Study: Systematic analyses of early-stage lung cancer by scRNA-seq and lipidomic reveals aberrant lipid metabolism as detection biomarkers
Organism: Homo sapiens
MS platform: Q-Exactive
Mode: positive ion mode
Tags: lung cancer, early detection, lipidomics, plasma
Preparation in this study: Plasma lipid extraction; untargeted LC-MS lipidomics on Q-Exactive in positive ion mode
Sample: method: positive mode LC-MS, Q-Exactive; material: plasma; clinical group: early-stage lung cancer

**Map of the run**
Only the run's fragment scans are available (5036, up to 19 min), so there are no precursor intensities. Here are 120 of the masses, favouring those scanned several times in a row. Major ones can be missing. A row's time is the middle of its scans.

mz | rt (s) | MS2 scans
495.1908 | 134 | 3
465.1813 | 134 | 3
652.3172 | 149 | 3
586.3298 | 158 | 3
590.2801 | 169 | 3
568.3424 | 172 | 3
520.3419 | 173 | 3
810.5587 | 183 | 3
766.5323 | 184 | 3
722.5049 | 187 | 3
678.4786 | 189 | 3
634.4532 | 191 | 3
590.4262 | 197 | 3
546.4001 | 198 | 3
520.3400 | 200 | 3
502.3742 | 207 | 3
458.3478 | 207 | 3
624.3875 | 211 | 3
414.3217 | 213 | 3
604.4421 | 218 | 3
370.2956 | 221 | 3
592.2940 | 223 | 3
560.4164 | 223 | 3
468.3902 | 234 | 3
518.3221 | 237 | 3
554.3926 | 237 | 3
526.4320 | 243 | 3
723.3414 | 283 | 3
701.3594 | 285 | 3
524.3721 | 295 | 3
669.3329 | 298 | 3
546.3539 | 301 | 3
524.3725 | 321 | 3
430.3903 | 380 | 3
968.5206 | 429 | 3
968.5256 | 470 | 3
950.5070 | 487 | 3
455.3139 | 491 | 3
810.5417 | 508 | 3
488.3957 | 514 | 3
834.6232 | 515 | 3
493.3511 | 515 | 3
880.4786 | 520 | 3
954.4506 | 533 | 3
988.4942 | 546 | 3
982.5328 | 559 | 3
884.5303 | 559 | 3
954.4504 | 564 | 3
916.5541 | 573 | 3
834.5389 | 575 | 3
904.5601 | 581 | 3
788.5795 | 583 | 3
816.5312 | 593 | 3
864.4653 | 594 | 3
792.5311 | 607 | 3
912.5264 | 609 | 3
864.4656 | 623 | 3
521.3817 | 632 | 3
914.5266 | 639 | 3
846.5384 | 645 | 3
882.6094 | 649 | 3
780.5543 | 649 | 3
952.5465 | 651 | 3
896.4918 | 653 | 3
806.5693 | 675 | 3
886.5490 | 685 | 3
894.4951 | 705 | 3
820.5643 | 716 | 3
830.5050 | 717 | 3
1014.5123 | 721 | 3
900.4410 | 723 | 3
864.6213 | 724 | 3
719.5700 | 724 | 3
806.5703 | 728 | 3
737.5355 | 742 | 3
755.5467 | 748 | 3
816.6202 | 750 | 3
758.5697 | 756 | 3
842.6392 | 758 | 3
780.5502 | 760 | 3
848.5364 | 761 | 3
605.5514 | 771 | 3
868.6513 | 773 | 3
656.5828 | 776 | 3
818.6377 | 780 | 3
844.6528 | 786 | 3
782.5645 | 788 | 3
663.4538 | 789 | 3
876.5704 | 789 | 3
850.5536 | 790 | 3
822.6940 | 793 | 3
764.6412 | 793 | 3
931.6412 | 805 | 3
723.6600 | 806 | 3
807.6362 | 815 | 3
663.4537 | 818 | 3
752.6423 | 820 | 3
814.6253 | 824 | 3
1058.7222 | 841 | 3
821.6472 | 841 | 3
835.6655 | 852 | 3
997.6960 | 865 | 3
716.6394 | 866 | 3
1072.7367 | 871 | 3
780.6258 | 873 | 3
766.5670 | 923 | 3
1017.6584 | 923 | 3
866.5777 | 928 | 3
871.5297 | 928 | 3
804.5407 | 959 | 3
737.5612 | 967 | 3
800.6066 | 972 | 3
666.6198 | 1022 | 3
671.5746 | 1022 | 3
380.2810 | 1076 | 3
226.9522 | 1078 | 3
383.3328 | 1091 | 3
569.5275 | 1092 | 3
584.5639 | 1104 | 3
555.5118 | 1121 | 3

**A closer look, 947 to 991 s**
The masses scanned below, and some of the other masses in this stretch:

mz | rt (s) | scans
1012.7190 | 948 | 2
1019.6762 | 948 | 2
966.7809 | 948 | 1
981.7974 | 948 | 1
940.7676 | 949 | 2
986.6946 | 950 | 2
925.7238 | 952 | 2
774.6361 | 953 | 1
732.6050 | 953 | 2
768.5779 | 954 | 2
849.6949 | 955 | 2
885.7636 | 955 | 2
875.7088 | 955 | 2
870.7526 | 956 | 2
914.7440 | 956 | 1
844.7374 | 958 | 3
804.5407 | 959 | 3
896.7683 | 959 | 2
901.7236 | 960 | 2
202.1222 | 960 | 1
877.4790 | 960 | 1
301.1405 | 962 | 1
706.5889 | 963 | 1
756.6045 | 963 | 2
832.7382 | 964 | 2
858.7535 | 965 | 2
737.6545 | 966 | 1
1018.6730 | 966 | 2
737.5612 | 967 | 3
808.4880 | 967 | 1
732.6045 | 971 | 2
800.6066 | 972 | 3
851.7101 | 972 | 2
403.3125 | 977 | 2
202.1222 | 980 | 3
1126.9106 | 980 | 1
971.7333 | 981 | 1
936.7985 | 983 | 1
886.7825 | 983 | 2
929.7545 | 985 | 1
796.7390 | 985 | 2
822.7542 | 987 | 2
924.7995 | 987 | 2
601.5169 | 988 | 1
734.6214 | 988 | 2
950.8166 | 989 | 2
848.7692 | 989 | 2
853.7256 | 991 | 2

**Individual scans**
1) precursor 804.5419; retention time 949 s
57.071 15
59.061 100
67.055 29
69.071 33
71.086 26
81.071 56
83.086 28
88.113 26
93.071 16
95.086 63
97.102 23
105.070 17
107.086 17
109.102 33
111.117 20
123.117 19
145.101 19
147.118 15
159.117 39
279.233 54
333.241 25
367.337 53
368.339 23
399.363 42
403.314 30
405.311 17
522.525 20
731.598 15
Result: By mass alone: 159.117 C12H15+, 147.118 C11H15+, 145.101 C11H13+, 123.117 C9H15+, 111.117 C8H15+, 109.102 C8H13+, 107.086 C8H11+, 105.070 C8H9+, 97.102 C7H13+, 95.086 C7H11+, 93.071 C7H9+, 88.113 C5H14N+, 83.086 C6H11+, 81.071 C6H9+, 71.086 C5H11+, 69.071 C5H9+, 67.055 C5H7+, 59.061 C2H7N2+, 57.071 C4H9+.

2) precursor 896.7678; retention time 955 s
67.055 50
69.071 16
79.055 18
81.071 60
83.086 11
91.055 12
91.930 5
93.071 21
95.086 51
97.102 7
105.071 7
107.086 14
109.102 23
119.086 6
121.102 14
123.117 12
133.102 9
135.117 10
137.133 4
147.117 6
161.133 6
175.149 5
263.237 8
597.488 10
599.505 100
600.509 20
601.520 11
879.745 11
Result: Lipid: TG 54:6 (C57H98O6, [M+NH4]+).
Peak formulas, by exact mass: 67.055 C5H7+; 69.071 C5H9+; 79.055 C6H7+; 81.071 C6H9+; 83.086 C6H11+; 91.055 C7H7+; 93.071 C7H9+; 95.086 C7H11+; 97.102 C7H13+; 105.071 C8H9+; 107.086 C8H11+; 109.102 C8H13+; 119.086 C9H11+; 121.102 C9H13+; 123.117 C9H15+; 133.102 C10H13+; 135.117 C10H15+; 137.133 C10H17+; 147.117 C11H15+; 161.133 C12H17+; 175.149 C13H19+; 263.237 C18H31O+; 597.488 C39H65O4+; 599.505 C39H67O4+; 601.520 C39H69O4+; 879.745 C57H99O6+ (NH3 lost)

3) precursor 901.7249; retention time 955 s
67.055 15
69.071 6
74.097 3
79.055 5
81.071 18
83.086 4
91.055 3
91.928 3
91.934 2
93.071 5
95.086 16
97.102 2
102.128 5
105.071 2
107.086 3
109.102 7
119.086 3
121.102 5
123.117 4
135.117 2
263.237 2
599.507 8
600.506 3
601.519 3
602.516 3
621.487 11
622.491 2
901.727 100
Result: Comes out with scan 2, and the two masses fit one molecule, C57H98O6, as [M+NH4]+ there and [M+Na]+ here. So this ion is probably C57H98NaO6+.
Peak formulas, by exact mass: 67.055 C5H7+; 69.071 C5H9+; 79.055 C6H7+; 81.071 C6H9+; 83.086 C6H11+; 91.055 C7H7+; 93.071 C7H9+; 95.086 C7H11+; 97.102 C7H13+; 105.071 C8H9+; 107.086 C8H11+; 109.102 C8H13+; 119.086 C9H11+; 121.102 C9H13+; 123.117 C9H15+; 135.117 C10H15+; 901.727 C57H98NaO6+ (precursor)

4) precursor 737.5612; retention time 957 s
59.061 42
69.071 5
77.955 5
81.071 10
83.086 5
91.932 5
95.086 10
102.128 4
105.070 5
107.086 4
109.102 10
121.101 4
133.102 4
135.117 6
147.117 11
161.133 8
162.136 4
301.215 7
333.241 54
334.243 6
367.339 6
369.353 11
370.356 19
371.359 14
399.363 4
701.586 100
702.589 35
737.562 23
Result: Mass differences fit HCl to 701.586. By mass alone: 147.117 C11H15+, 135.117 C10H15+, 109.102 C8H13+, 95.086 C7H11+, 83.086 C6H11+, 81.071 C6H9+, 69.071 C5H9+, 59.061 C2H7N2+.

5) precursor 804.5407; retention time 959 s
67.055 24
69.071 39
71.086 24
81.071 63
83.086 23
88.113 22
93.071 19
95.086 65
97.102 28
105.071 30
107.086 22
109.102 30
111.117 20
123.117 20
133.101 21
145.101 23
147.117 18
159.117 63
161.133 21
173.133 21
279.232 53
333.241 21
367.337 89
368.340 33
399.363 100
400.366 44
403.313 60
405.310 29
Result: By mass alone: 133.101 C10H13+, 123.117 C9H15+, 111.117 C8H15+, 109.102 C8H13+, 107.086 C8H11+, 105.071 C8H9+, 97.102 C7H13+, 95.086 C7H11+, 93.071 C7H9+, 88.113 C5H14N+, 83.086 C6H11+, 81.071 C6H9+, 71.086 C5H11+, 69.071 C5H9+, 67.055 C5H7+.

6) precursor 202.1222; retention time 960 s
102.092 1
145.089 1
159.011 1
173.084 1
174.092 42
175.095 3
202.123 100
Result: Tentatively 6-ethoxy-2,4-dimethylquinoline, CCOc1ccc2nc(C)cc(C)c2c1 (C13H15NO, [M+H]+). (p = 0.67).
Peak formulas, by exact mass: 174.092 C11H12NO+ (C2H4 lost); 202.123 C13H16NO+ (precursor)
Chance of each structure for C13H15NO [M+H]+: 6-ethoxy-2,4-dimethylquinoline, CCOc1ccc2nc(C)cc(C)c2c1 0.67; other 0.33

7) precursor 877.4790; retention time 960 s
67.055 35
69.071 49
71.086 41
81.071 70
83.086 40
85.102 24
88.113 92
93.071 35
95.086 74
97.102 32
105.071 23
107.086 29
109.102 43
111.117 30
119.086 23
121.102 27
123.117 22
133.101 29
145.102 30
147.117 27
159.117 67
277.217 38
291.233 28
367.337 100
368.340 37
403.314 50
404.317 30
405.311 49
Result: By mass alone: 159.117 C12H15+, 147.117 C11H15+, 145.102 C11H13+, 133.101 C10H13+, 123.117 C9H15+, 121.102 C9H13+, 119.086 C9H11+, 111.117 C8H15+, 109.102 C8H13+, 107.086 C8H11+, 105.071 C8H9+, 97.102 C7H13+, 95.086 C7H11+, 93.071 C7H9+, 88.113 C5H14N+, 85.102 C6H13+, 83.086 C6H11+, 81.071 C6H9+, 71.086 C5H11+, 69.071 C5H9+, 67.055 C5H7+.

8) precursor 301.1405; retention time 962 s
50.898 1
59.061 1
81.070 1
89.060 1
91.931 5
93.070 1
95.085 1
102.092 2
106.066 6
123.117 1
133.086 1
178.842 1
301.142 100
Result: Best ion formula, uncertain: C16H22NaO4+. A better scan would help confirm this.

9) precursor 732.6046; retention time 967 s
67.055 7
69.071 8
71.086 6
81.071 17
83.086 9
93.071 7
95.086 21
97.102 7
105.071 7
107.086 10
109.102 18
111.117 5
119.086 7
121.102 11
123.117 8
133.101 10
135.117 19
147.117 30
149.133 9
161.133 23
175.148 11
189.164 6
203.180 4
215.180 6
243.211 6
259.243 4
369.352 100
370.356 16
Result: By mass alone: 161.133 C12H17+, 149.133 C11H17+, 147.117 C11H15+, 135.117 C10H15+, 133.101 C10H13+, 123.117 C9H15+, 121.102 C9H13+, 119.086 C9H11+, 109.102 C8H13+, 107.086 C8H11+, 105.071 C8H9+, 97.102 C7H13+, 95.086 C7H11+, 93.071 C7H9+, 83.086 C6H11+, 81.071 C6H9+, 71.086 C5H11+, 69.071 C5H9+, 67.055 C5H7+.

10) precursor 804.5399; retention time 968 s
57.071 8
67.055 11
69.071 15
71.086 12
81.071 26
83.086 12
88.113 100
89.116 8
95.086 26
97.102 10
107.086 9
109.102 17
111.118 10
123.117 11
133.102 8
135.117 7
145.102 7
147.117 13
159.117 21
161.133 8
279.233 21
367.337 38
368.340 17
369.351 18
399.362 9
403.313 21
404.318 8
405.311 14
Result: By mass alone: 161.133 C12H17+, 159.117 C12H15+, 147.117 C11H15+, 145.102 C11H13+, 135.117 C10H15+, 133.102 C10H13+, 123.117 C9H15+, 111.118 C8H15+, 109.102 C8H13+, 107.086 C8H11+, 97.102 C7H13+, 95.086 C7H11+, 88.113 C5H14N+, 83.086 C6H11+, 81.071 C6H9+, 71.086 C5H11+, 69.071 C5H9+, 67.055 C5H7+, 57.071 C4H9+.

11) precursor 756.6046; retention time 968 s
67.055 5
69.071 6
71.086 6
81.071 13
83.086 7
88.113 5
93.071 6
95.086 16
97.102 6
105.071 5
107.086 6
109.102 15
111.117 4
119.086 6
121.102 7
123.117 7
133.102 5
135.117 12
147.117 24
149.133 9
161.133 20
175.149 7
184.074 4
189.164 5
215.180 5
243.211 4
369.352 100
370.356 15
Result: By mass alone: 149.133 C11H17+, 147.117 C11H15+, 135.117 C10H15+, 123.117 C9H15+, 121.102 C9H13+, 119.086 C9H11+, 109.102 C8H13+, 107.086 C8H11+, 97.102 C7H13+, 95.086 C7H11+, 93.071 C7H9+, 83.086 C6H11+, 81.071 C6H9+, 71.086 C5H11+, 69.071 C5H9+. Ranked ion formulas (unconfirmed): C43H82NO9+ 0.13.

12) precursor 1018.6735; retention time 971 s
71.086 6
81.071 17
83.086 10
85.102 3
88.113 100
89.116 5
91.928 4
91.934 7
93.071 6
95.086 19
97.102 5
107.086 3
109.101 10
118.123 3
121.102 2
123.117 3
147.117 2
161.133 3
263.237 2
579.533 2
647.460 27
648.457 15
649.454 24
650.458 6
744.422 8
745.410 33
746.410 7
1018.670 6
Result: By mass alone: 109.101 C8H13+, 95.086 C7H11+, 93.071 C7H9+, 88.113 C5H14N+, 83.086 C6H11+, 81.071 C6H9+, 71.086 C5H11+.

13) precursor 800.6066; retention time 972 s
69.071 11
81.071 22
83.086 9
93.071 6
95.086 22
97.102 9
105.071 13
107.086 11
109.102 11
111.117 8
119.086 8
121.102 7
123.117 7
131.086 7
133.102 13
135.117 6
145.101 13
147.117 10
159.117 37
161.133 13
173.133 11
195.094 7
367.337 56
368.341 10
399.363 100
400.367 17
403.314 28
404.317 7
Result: By mass alone: 161.133 C12H17+, 159.117 C12H15+, 147.117 C11H15+, 145.101 C11H13+, 135.117 C10H15+, 133.102 C10H13+, 131.086 C10H11+, 123.117 C9H15+, 121.102 C9H13+, 119.086 C9H11+, 111.117 C8H15+, 109.102 C8H13+, 107.086 C8H11+, 105.071 C8H9+, 97.102 C7H13+, 95.086 C7H11+, 93.071 C7H9+, 83.086 C6H11+, 81.071 C6H9+, 69.071 C5H9+.

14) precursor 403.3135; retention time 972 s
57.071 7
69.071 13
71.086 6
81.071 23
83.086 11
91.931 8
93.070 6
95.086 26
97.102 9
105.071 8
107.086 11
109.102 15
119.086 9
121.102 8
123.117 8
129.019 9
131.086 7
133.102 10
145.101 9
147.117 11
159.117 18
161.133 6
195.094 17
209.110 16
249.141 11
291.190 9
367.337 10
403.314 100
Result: Mass differences fit HCl to 367.337. By mass alone: 161.133 C12H17+, 159.117 C12H15+, 147.117 C11H15+, 145.101 C11H13+, 133.102 C10H13+, 131.086 C10H11+, 123.117 C9H15+, 121.102 C9H13+, 119.086 C9H11+, 109.102 C8H13+, 107.086 C8H11+, 105.071 C8H9+, 97.102 C7H13+, 95.086 C7H11+, 93.070 C7H9+, 83.086 C6H11+, 81.071 C6H9+, 71.086 C5H11+, 69.071 C5H9+, 57.071 C4H9+.

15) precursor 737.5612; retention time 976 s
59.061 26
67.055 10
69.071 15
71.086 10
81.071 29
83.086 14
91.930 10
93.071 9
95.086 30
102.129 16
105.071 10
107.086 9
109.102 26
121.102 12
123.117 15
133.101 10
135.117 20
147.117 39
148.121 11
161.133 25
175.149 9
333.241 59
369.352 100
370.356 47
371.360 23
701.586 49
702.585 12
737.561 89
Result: Mass differences fit HCl to 701.586. By mass alone: 161.133 C12H17+, 147.117 C11H15+, 135.117 C10H15+, 133.101 C10H13+, 123.117 C9H15+, 121.102 C9H13+, 109.102 C8H13+, 107.086 C8H11+, 105.071 C8H9+, 102.129 C6H16N+, 95.086 C7H11+, 93.071 C7H9+, 83.086 C6H11+, 81.071 C6H9+, 71.086 C5H11+, 69.071 C5H9+, 67.055 C5H7+, 59.061 C2H7N2+.

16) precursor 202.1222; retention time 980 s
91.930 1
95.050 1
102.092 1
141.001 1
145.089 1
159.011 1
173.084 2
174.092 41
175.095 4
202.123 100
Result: Tentatively 6-ethoxy-2,4-dimethylquinoline, CCOc1ccc2nc(C)cc(C)c2c1 (C13H15NO, [M+H]+). (p = 0.66).
Peak formulas, by exact mass: 174.092 C11H12NO+ (C2H4 lost); 202.123 C13H16NO+ (precursor)
Chance of each structure for C13H15NO [M+H]+: 6-ethoxy-2,4-dimethylquinoline, CCOc1ccc2nc(C)cc(C)c2c1 0.66; other 0.34

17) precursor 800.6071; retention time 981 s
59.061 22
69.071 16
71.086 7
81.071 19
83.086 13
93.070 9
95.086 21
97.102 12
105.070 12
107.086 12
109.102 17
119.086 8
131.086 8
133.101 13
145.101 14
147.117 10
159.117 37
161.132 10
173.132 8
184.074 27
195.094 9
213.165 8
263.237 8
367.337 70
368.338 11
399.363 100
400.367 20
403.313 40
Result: By mass alone: 159.117 C12H15+, 145.101 C11H13+, 133.101 C10H13+, 131.086 C10H11+, 119.086 C9H11+, 109.102 C8H13+, 107.086 C8H11+, 105.070 C8H9+, 97.102 C7H13+, 95.086 C7H11+, 93.070 C7H9+, 83.086 C6H11+, 81.071 C6H9+, 71.086 C5H11+, 69.071 C5H9+, 59.061 C2H7N2+.

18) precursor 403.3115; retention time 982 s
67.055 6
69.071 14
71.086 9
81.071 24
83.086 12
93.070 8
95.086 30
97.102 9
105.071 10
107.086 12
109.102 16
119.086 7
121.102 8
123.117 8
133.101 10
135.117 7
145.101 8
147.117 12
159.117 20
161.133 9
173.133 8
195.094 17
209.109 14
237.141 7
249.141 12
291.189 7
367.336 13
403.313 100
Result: Mass differences fit HCl to 367.336. By mass alone: 147.117 C11H15+, 145.101 C11H13+, 135.117 C10H15+, 133.101 C10H13+, 123.117 C9H15+, 121.102 C9H13+, 119.086 C9H11+, 109.102 C8H13+, 107.086 C8H11+, 105.071 C8H9+, 97.102 C7H13+, 95.086 C7H11+, 93.070 C7H9+, 83.086 C6H11+, 81.071 C6H9+, 71.086 C5H11+, 69.071 C5H9+, 67.055 C5H7+. Ranked ion formulas (unconfirmed): C28H39N2+ 0.41.

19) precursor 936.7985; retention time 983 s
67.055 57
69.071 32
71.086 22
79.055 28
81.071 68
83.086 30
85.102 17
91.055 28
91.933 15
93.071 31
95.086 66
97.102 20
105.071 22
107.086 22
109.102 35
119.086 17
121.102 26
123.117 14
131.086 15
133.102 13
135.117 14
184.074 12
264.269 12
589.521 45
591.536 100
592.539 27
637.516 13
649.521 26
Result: Likely formula C60H102O6 ([M+NH4]+, ion C60H106NO6+). (p = 0.97). Likely class: Glycerolipids.
Peak formulas, by exact mass: 67.055 C5H7+; 69.071 C5H9+; 71.086 C5H11+; 79.055 C6H7+; 81.071 C6H9+; 83.086 C6H11+; 85.102 C6H13+; 91.055 C7H7+; 93.071 C7H9+; 95.086 C7H11+; 97.102 C7H13+; 105.071 C8H9+; 107.086 C8H11+; 109.102 C8H13+; 119.086 C9H11+; 121.102 C9H13+; 123.117 C9H15+; 131.086 C10H11+; 133.102 C10H13+; 135.117 C10H15+; 264.269 C18H34N+; 589.521 C38H69O4+; 591.536 C38H71O4+; 649.521 C43H69O4+

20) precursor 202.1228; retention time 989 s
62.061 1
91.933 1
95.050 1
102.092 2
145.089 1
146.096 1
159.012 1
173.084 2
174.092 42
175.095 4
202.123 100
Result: Tentatively 6-ethoxy-2,4-dimethylquinoline, CCOc1ccc2nc(C)cc(C)c2c1 (C13H15NO, [M+H]+). (p = 0.66).
Peak formulas, by exact mass: 102.092 C5H12NO+; 174.092 C11H12NO+ (C2H4 lost); 202.123 C13H16NO+ (precursor)
Chance of each structure for C13H15NO [M+H]+: 6-ethoxy-2,4-dimethylquinoline, CCOc1ccc2nc(C)cc(C)c2c1 0.66; other 0.34

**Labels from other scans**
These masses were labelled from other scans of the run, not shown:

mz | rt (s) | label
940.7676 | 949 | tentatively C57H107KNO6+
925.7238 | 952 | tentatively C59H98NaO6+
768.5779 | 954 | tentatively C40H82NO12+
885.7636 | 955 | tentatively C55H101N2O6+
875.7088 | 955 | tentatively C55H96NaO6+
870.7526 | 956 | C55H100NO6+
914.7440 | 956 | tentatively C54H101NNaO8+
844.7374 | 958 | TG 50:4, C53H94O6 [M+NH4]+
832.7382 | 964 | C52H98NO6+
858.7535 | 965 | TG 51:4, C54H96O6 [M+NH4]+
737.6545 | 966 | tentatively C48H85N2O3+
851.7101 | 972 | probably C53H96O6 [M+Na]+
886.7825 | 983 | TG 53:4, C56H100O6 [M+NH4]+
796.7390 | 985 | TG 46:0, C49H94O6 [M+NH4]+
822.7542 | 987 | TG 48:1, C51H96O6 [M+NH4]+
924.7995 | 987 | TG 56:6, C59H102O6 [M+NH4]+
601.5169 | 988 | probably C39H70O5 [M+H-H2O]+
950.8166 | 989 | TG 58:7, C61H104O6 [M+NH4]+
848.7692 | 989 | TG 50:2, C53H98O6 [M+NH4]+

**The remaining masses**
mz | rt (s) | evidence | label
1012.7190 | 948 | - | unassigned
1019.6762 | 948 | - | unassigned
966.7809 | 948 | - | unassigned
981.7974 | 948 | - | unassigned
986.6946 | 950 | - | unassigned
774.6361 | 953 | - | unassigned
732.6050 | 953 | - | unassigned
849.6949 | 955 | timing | probably [M+Na]+ of the molecule that gives 844.7374 (TG 50:4)
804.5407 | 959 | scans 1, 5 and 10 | unassigned
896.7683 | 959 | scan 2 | TG 54:6, C57H98O6 [M+NH4]+
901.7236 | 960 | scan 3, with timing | probably [M+Na]+ of the molecule that gives 896.7683 (TG 54:6)
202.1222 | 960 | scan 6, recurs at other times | tentatively 6-ethoxy-2,4-dimethylquinoline, C13H15NO [M+H]+ (perhaps background, or a peak's tail)
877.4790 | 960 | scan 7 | unassigned
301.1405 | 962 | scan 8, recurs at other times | tentatively C16H22NaO4+ (perhaps background, or a peak's tail)
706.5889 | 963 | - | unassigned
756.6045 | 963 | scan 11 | unassigned
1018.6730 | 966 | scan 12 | unassigned
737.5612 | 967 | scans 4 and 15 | unassigned
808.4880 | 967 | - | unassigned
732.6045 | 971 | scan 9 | unassigned
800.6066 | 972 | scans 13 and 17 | unassigned
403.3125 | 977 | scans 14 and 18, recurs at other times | unassigned (perhaps background, or a peak's tail)
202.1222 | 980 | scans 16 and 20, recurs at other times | tentatively 6-ethoxy-2,4-dimethylquinoline, C13H15NO [M+H]+ (perhaps background, or a peak's tail)
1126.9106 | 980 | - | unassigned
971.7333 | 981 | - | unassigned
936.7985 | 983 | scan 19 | probably C60H102O6 [M+NH4]+
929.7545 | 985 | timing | probably [M+Na]+ of the molecule that gives 924.7995 (TG 56:6)
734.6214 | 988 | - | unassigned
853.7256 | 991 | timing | probably [M+Na]+ of the molecule that gives 848.7692 (TG 50:2)

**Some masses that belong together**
- At 958 s, 2 masses probably come from one molecule, TG 50:4 (C53H94O6): 844.7374 [M+NH4]+ and 849.6949 [M+Na]+.
- At 959 s, 2 masses probably come from one molecule, TG 54:6 (C57H98O6): 896.7683 [M+NH4]+ and 901.7236 [M+Na]+.
- At 987 s, 2 masses probably come from one molecule, TG 56:6 (C59H102O6): 924.7995 [M+NH4]+ and 929.7545 [M+Na]+.
- At 989 s, 2 masses probably come from one molecule, TG 50:2 (C53H98O6): 848.7692 [M+NH4]+ and 853.7256 [M+Na]+.